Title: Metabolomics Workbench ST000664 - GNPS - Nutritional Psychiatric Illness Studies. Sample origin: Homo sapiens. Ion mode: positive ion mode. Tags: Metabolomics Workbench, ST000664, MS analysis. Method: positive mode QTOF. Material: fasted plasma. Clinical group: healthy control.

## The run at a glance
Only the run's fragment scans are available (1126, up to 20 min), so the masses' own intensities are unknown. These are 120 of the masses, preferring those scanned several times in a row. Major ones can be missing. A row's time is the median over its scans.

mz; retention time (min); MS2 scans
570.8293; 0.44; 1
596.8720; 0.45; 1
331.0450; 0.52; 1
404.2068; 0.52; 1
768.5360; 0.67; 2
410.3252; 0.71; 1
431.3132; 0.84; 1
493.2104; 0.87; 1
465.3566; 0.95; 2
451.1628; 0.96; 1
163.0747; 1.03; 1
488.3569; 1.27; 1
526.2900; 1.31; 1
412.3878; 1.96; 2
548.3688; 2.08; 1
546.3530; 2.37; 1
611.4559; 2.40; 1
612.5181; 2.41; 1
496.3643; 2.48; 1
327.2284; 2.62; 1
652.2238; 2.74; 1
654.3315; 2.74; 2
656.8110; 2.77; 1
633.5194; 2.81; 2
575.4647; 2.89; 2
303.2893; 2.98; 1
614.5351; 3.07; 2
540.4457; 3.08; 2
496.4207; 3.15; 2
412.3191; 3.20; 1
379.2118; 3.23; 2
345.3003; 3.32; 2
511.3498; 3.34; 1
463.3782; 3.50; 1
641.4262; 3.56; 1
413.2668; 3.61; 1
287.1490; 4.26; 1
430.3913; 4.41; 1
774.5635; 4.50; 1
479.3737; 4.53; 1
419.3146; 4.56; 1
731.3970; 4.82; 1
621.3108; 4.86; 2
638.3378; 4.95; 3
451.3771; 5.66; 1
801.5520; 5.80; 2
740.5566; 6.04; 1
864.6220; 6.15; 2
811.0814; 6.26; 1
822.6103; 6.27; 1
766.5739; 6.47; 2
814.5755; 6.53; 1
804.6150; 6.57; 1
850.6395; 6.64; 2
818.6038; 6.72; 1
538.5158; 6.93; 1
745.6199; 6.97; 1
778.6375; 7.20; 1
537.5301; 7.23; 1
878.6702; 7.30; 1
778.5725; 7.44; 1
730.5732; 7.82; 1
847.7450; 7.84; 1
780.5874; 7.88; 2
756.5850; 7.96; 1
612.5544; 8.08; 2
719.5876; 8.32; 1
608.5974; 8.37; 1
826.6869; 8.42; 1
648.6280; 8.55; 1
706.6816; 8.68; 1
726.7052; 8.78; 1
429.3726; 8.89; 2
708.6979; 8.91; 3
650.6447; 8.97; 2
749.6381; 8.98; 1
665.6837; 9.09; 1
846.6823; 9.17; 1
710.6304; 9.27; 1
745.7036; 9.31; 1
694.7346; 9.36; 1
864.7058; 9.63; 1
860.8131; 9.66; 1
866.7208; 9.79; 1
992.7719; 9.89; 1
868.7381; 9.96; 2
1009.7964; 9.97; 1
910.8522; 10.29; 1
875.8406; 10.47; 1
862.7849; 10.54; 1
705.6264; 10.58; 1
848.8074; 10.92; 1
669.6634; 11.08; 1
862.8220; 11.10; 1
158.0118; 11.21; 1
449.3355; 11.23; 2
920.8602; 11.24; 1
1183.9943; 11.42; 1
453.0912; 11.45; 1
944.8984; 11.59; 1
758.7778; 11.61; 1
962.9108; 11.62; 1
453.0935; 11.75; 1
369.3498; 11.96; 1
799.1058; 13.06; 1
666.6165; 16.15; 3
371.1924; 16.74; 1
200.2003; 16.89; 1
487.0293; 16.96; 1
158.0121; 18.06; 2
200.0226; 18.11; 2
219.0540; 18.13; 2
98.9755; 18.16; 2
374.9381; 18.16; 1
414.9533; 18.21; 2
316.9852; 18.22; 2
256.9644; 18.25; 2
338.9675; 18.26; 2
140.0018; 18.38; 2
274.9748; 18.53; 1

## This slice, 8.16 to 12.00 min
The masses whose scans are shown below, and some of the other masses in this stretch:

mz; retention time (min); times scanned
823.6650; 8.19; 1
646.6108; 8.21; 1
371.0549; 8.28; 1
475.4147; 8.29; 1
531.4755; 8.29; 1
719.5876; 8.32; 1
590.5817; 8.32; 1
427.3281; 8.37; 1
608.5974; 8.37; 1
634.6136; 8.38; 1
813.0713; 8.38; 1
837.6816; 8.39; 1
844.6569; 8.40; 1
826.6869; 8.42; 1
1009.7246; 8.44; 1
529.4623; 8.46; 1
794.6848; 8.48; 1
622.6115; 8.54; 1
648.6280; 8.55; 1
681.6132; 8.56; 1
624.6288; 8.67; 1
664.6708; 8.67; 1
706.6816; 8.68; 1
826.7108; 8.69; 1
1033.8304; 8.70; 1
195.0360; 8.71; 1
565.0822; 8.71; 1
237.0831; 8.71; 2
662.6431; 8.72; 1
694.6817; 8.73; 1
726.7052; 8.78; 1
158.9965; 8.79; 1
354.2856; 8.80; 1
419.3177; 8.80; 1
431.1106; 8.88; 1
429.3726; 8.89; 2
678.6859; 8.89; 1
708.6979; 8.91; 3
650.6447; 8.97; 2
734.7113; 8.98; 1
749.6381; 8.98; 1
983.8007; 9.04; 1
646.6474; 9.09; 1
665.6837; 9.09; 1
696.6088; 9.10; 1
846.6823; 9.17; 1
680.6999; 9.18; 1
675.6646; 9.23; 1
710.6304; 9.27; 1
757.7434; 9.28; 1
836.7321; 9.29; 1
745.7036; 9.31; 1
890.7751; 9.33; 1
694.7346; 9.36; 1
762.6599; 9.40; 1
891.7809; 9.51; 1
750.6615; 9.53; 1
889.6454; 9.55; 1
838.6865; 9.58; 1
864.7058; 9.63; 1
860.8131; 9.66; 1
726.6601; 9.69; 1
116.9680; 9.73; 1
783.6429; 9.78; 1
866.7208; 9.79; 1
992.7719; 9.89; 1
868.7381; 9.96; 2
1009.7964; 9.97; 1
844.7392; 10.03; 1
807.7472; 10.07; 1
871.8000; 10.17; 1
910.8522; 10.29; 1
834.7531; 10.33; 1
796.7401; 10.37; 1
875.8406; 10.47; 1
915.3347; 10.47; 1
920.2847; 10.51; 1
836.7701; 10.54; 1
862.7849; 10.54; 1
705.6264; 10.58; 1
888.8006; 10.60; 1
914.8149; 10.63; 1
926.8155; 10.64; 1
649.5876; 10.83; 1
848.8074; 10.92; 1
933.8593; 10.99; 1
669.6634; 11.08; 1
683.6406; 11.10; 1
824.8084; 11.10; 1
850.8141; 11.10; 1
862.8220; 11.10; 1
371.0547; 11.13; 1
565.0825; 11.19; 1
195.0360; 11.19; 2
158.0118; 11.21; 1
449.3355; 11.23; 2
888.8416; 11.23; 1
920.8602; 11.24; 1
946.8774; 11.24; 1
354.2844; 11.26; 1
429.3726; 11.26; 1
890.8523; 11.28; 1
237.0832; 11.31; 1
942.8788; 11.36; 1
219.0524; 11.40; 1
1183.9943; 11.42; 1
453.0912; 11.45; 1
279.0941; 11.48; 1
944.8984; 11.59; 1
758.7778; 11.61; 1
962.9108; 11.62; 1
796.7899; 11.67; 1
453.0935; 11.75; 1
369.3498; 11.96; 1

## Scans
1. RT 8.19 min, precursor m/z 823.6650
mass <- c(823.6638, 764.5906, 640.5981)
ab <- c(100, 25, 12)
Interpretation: Mass differences fit C3H9N to 764.5906. Lipid SM 41:1;O2 (C46H93N2O6P, [M+Na]+); chains and positions are not fixed. Estimated probability 0.95.

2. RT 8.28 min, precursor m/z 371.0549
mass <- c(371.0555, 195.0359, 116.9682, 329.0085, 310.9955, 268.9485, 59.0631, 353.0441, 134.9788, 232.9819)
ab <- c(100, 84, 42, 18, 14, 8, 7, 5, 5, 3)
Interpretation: Reads as metal adduct ion. Estimated probability 0.78.

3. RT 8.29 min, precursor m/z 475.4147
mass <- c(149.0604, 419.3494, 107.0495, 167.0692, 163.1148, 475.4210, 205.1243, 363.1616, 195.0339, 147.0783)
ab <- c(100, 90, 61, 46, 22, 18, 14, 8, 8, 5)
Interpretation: Ion formula C31H55O3+; adduct and structure open. A better scan would help confirm this.

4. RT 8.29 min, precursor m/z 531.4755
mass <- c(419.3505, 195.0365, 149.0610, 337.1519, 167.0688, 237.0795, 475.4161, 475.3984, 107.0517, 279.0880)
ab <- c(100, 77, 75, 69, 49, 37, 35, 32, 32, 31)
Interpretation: Mass differences fit C4H8 to 475.4161. Ion formula C35H63O3+; adduct and structure open. A better scan would help confirm this.

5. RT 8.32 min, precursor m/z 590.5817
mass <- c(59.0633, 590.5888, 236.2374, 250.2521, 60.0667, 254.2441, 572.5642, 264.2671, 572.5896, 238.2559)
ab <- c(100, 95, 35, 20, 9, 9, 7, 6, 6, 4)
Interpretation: Tentative composition C39H76NO2+. A better scan would help confirm this.

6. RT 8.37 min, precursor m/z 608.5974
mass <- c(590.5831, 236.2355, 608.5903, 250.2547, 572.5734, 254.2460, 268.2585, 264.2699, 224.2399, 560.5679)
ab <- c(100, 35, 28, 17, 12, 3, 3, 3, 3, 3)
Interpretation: Tentative composition C39H78NO3+. This ion alone may not settle the call.

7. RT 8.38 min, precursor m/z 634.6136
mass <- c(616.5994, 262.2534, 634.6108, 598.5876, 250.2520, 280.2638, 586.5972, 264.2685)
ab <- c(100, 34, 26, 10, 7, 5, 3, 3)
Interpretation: Peaks explained: 262.2534 C18H32N+, 250.2520 C17H32N+. Ion formula C41H80NO3+; adduct and structure open.

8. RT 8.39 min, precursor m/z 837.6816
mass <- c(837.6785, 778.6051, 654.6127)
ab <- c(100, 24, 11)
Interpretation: Likely the lipid SM 42:1;O2 (C47H95N2O6P, [M+Na]+). Estimated probability 0.83.

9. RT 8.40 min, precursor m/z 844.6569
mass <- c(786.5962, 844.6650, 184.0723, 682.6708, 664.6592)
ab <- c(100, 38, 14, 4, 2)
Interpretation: Tentative composition C48H93NO8P+. The selected precursor is its M+2 isotope peak.

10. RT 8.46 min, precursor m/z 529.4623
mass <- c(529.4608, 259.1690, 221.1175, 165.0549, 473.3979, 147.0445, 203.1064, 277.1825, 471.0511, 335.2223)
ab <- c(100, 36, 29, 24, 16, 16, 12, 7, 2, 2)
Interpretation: Fragment formulas: 259.1690 C17H23O2+, 221.1175 C13H17O3+. [M+H]+ of C35H60O3; a weak lead is CCCCCCCCCCCCCCCCCCOC(=O)C=Cc1cc(C(C)(C)C)c(O)c(C(C)(C)C)c1 or something close to it. Estimated probability 0.67.

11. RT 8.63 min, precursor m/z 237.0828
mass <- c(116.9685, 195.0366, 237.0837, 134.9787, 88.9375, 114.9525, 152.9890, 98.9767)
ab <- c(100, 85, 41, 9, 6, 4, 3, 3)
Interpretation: Reads as inorganic or metal-containing ion. Estimated probability 0.93.

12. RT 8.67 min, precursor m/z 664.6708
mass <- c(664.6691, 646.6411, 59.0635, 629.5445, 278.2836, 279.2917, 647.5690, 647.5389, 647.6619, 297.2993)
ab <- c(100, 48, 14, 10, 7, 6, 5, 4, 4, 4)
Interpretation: Formula candidates: C47H86N+, score 0.09. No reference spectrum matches.

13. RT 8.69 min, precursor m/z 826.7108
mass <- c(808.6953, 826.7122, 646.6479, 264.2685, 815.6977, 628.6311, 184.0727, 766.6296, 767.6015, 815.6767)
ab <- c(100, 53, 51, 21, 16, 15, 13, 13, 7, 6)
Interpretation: Mass differences fit C6H12O6 to 646.6479. Ion formula C49H96NO8+; adduct and structure open. A better scan would help confirm this.

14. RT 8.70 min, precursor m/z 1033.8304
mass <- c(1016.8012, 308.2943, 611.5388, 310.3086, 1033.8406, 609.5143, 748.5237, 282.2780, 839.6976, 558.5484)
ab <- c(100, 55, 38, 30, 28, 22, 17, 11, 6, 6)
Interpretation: Assigned product ions: 1016.8012 C61H111NO8P+, 839.6976 C49H96N2O6P+, 308.2943 C20H38NO+, 282.2780 C18H36NO+. Tentative composition C61H114N2O8P+. Estimated probability 0.65.
Ranked candidates for C61H110NO8P [M+NH4]+:
- CCC=CCC=CCC=CCC=CCC=CCCCCCCCCCCCCCCCCCCCCCC(=O)OCC(O)COP(=O)(O)OCCNC(=O)CCCCCCCCCC=CCCCCCC: 14%
- CCCCC=CCCCCCCCCCCCCOCC(COP(=O)(O)OCCNC(=O)CCCCCCCCCC=CCCCCCC)OC(=O)CCCC=CCC=CCC=CCC=CCCCCC: 12%
- none of these: 74%

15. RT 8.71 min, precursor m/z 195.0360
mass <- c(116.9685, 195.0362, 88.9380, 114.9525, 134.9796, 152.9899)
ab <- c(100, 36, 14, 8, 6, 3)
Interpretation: Reads as inorganic or metal-containing ion. Estimated probability 0.80.

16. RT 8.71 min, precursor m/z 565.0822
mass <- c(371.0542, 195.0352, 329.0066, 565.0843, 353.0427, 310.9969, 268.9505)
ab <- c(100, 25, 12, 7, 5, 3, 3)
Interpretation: Formula candidates: C16H27N2O16P2+, score 0.17. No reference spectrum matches.

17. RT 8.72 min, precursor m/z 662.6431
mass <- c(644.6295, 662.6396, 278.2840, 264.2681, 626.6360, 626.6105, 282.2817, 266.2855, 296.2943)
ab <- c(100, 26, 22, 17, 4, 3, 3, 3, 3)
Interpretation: Tentative composition C43H84NO3+. A better scan would help confirm this.

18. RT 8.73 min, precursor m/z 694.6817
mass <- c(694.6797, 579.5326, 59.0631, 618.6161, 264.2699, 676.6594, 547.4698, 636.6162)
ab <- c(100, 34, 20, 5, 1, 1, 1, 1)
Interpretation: Reads as inorganic or metal-containing ion. Estimated probability 0.80.

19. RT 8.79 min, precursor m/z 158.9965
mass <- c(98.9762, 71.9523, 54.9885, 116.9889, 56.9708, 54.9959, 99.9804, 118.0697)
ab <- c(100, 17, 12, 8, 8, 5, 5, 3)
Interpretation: Reads as inorganic or metal-containing ion. Estimated probability 0.80.

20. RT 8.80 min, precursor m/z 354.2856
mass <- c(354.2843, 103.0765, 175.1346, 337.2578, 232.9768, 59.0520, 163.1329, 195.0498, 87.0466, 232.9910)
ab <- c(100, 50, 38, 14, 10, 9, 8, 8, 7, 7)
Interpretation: Tentative composition C17H40NO6+. A better scan would help confirm this.

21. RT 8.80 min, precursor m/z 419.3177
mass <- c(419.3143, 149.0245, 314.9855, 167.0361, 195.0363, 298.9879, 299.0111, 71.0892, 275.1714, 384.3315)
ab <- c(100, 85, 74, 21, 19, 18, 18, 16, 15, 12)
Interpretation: Ion formula C26H43O4+; adduct and structure open. A better scan would help confirm this.

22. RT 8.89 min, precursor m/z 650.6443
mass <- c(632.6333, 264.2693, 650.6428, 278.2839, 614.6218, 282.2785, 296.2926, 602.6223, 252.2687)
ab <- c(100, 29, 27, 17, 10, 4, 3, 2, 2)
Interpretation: Mass differences fit H2O to 632.6333. Fragments: 632.6333 C42H82NO2+, 614.6218 C42H80NO+, 278.2839 C19H36N+, 264.2693 C18H34N+. A weak lead: Cer 42:1;O2, C42H83NO3, [M+H]+. Estimated probability 0.54.

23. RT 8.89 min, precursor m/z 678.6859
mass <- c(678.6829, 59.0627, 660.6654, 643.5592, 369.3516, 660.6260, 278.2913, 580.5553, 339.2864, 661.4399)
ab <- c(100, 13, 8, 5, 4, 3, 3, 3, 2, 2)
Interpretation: Reads as inorganic or metal-containing ion. A better scan would help confirm this. Estimated probability 0.78.

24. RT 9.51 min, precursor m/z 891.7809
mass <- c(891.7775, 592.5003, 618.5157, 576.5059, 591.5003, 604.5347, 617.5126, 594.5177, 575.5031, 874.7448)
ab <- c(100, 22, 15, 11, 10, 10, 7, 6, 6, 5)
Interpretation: Tentative composition C55H104NO7+. The selected precursor is its M+1 isotope peak.

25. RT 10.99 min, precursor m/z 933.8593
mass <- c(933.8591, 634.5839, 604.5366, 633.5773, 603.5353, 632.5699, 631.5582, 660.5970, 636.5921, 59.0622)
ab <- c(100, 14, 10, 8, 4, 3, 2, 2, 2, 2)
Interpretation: Tentative composition C58H113N2O6+. This ion alone may not settle the call. Estimated probability 0.89.

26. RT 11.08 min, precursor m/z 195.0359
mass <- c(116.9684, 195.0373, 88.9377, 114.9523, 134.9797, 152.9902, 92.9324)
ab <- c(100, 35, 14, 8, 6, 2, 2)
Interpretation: Reads as inorganic or metal-containing ion. Estimated probability 0.80.

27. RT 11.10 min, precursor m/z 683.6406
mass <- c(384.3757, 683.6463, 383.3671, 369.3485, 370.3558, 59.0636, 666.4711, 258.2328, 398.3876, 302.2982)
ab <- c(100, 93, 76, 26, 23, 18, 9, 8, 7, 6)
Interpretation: Formula candidates: C45H83N2O2+, score 0.09. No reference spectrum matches.

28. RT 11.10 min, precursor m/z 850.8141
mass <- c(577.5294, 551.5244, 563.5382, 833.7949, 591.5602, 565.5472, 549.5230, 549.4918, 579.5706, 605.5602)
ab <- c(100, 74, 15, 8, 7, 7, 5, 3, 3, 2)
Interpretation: Ion formula C54H108NO5+; adduct and structure open.

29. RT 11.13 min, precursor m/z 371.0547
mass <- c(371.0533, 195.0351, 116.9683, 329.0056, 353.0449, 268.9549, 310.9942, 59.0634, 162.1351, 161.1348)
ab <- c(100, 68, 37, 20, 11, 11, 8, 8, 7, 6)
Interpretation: Reads as metal adduct ion. A better scan would help confirm this. Estimated probability 0.75.

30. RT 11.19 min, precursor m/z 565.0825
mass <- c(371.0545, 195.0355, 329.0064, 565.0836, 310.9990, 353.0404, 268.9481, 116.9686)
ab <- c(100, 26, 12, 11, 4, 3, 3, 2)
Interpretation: Formula candidates: C16H27N2O16P2+, score 0.20. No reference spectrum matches.

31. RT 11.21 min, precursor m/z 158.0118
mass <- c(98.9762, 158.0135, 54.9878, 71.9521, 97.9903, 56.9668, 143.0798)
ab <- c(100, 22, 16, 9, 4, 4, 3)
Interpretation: Reads as inorganic or metal-containing ion. Estimated probability 0.80.

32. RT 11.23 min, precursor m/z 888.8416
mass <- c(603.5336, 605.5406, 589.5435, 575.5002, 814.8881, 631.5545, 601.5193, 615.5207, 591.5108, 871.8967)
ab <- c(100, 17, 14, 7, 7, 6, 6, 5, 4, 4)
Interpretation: Tentative composition C57H110NO5+.

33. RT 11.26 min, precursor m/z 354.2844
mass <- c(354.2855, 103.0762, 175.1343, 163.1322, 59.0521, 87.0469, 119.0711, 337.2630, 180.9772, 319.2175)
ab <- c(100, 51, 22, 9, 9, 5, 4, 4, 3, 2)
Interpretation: Ion C17H40NO6+, likely [M+NH4]+ of C17H36O6; structure open. Estimated probability 0.87. Likely class: Organooxygen compounds. A better scan would help confirm this.
Ranked candidates for C17H36O6 [M+NH4]+:
- CCCCOCCOCCOCOCCOCCOCCCC: 38%
- none of these: 62%

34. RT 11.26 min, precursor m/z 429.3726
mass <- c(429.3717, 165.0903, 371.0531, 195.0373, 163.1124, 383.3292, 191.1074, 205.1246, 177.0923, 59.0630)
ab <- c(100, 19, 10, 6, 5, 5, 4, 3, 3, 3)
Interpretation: Fragment formulas: 383.3292 C27H43O+, 165.0903 C10H13O2+, 163.1124 C11H15O+. Ion C29H49O2+, likely [M+H]+ of C29H48O2; structure open. Estimated probability 0.81. Likely class: Prenol lipids.
Ranked candidates for C29H48O2 [M+H]+:
- Cc1c(C)c2c(c(C)c1O)CCC(C)(C=CCC(C)CCCC(C)CCCC(C)C)O2: 25%
- C=C(C)C(CCC(C)CCCC(C)C)CCC1(C)CCc2c(C)c(O)c(C)c(C)c2O1: 3%
- none of these: 72%

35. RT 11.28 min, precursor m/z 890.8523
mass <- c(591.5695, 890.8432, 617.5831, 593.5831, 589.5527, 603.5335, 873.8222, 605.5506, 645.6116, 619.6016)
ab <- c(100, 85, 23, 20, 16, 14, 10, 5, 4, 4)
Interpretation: No formula scored well. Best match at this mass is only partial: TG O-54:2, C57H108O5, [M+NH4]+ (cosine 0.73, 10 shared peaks).

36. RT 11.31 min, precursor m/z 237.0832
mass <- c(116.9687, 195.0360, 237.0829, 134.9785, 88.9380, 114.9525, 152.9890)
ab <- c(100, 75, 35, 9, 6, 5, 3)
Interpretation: Reads as inorganic or metal-containing ion. Estimated probability 0.93.

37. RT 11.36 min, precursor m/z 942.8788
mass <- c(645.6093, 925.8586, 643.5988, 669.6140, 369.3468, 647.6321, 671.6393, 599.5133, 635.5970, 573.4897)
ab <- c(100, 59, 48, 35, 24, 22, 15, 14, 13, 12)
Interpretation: Mass differences fit NH3 to 925.8586. Fragments: 925.8586 C61H113O5+, 647.6321 C43H83O3+. Tentative composition C61H116NO5+. Estimated probability 0.78.

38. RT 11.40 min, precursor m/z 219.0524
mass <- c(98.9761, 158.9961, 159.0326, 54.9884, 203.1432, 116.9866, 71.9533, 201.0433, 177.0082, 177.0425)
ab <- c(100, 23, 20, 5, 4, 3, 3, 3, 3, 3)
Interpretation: Reads as metal adduct ion. Estimated probability 0.60.

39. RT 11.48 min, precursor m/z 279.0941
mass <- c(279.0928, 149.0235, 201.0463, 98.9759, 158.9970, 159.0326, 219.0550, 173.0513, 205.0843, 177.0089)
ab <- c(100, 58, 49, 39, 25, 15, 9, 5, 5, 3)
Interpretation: Ion formula C18H16OP+; adduct and structure open.

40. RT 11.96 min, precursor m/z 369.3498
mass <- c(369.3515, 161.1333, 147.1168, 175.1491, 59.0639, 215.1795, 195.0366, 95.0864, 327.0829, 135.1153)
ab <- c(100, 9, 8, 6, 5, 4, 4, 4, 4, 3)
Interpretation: Peaks explained: 215.1795 C16H23+, 175.1491 C13H19+, 161.1333 C12H17+, 147.1168 C11H15+. Tentative composition C27H45+. Estimated probability 0.89. Likely class: Steroids and steroid derivatives.

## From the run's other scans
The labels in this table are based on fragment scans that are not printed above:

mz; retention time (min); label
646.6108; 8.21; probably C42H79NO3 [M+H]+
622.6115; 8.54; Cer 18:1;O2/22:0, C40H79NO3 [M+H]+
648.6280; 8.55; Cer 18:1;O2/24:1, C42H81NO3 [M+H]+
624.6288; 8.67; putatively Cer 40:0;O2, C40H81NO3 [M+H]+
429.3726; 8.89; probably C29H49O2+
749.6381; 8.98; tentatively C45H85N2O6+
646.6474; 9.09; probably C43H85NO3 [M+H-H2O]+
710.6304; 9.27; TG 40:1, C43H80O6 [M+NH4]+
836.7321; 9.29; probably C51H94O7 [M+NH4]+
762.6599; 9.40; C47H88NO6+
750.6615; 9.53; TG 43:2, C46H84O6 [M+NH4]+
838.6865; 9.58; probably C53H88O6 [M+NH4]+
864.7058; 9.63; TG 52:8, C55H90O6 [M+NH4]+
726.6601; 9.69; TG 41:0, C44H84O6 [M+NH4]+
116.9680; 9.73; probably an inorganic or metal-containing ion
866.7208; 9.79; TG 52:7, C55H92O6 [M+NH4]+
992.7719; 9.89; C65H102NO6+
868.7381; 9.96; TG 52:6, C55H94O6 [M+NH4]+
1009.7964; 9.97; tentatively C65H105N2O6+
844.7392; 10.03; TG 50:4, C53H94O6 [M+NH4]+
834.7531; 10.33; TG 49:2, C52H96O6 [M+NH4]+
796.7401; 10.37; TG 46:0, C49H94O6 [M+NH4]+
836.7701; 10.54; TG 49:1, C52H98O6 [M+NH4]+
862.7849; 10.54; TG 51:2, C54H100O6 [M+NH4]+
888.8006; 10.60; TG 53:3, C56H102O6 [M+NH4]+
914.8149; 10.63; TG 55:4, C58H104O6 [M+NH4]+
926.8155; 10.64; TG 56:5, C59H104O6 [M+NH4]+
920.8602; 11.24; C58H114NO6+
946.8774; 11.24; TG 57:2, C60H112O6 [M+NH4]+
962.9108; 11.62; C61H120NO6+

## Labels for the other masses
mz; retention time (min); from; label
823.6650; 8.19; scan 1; SM 41:1;O2, C46H93N2O6P [M+Na]+
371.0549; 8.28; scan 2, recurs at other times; probably a metal adduct ion (perhaps background, or a peak's tail)
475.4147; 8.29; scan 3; probably C31H55O3+
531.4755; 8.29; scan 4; probably C35H63O3+
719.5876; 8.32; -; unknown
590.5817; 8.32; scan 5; tentatively C39H76NO2+
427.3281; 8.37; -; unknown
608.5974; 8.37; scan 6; tentatively C39H78NO3+
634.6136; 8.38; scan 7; probably C41H80NO3+
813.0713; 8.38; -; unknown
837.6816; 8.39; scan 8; likely SM 42:1;O2, C47H95N2O6P [M+Na]+
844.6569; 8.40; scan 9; perhaps an isotope peak of C48H93NO8P+
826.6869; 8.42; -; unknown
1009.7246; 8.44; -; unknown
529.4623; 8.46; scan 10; tentatively CCCCCCCCCCCCCCCCCCOC(=O)C=Cc1cc(C(C)(C)C)c(O)c(C(C)(C)C)c1 or an isomer, C35H60O3 [M+H]+, usually a lab contaminant
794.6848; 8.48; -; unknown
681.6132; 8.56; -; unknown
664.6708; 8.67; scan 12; unknown
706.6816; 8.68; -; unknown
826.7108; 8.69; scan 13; probably C49H96NO8+
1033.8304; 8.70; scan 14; tentatively C61H114N2O8P+
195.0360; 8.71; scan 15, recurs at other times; probably an inorganic or metal-containing ion (perhaps background, or a peak's tail)
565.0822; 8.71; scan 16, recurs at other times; unknown (perhaps background, or a peak's tail)
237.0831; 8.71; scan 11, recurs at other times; probably an inorganic or metal-containing ion (perhaps background, or a peak's tail)
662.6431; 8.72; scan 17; tentatively C43H84NO3+
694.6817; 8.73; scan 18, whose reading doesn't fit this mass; unknown
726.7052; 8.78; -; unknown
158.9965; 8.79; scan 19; probably an inorganic or metal-containing ion
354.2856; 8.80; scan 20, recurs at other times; tentatively C17H40NO6+ (perhaps background, or a peak's tail)
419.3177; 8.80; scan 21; probably C26H43O4+
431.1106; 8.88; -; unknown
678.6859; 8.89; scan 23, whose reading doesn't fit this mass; unknown
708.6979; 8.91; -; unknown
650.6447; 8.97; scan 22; tentatively Cer 42:1;O2, C42H83NO3 [M+H]+
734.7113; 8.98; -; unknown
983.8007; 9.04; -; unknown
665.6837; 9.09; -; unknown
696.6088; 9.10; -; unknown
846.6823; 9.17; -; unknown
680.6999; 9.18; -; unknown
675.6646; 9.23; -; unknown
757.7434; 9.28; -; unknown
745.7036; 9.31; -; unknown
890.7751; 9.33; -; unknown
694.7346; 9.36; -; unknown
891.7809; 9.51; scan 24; perhaps an isotope peak of C55H104NO7+
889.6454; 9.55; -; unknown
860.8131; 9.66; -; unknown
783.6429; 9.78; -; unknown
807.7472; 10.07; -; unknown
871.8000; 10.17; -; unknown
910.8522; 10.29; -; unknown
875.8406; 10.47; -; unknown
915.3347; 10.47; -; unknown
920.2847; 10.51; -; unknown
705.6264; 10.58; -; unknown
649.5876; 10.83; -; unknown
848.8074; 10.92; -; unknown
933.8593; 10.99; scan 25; tentatively C58H113N2O6+
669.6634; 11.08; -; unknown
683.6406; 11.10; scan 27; unknown
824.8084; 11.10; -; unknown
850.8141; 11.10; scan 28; probably C54H108NO5+
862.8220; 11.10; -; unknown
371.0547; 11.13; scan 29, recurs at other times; probably a metal adduct ion (perhaps background, or a peak's tail)
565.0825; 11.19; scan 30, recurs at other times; unknown (perhaps background, or a peak's tail)
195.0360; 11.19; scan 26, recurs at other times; probably an inorganic or metal-containing ion (perhaps background, or a peak's tail)
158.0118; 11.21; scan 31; probably an inorganic or metal-containing ion
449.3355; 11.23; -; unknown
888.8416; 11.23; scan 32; tentatively C57H110NO5+
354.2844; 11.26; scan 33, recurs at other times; probably C17H36O6 [M+NH4]+ (perhaps background, or a peak's tail)
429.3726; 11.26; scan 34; probably C29H48O2 [M+H]+
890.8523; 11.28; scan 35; unknown
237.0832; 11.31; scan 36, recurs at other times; probably an inorganic or metal-containing ion (perhaps background, or a peak's tail)
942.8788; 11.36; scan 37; tentatively C61H116NO5+
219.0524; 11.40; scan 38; probably a metal adduct ion
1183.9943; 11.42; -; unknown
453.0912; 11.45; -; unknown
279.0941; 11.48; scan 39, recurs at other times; probably C18H16OP+ (perhaps background, or a peak's tail)
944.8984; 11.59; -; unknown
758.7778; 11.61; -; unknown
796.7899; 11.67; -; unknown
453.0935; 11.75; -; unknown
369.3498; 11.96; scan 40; tentatively C27H45+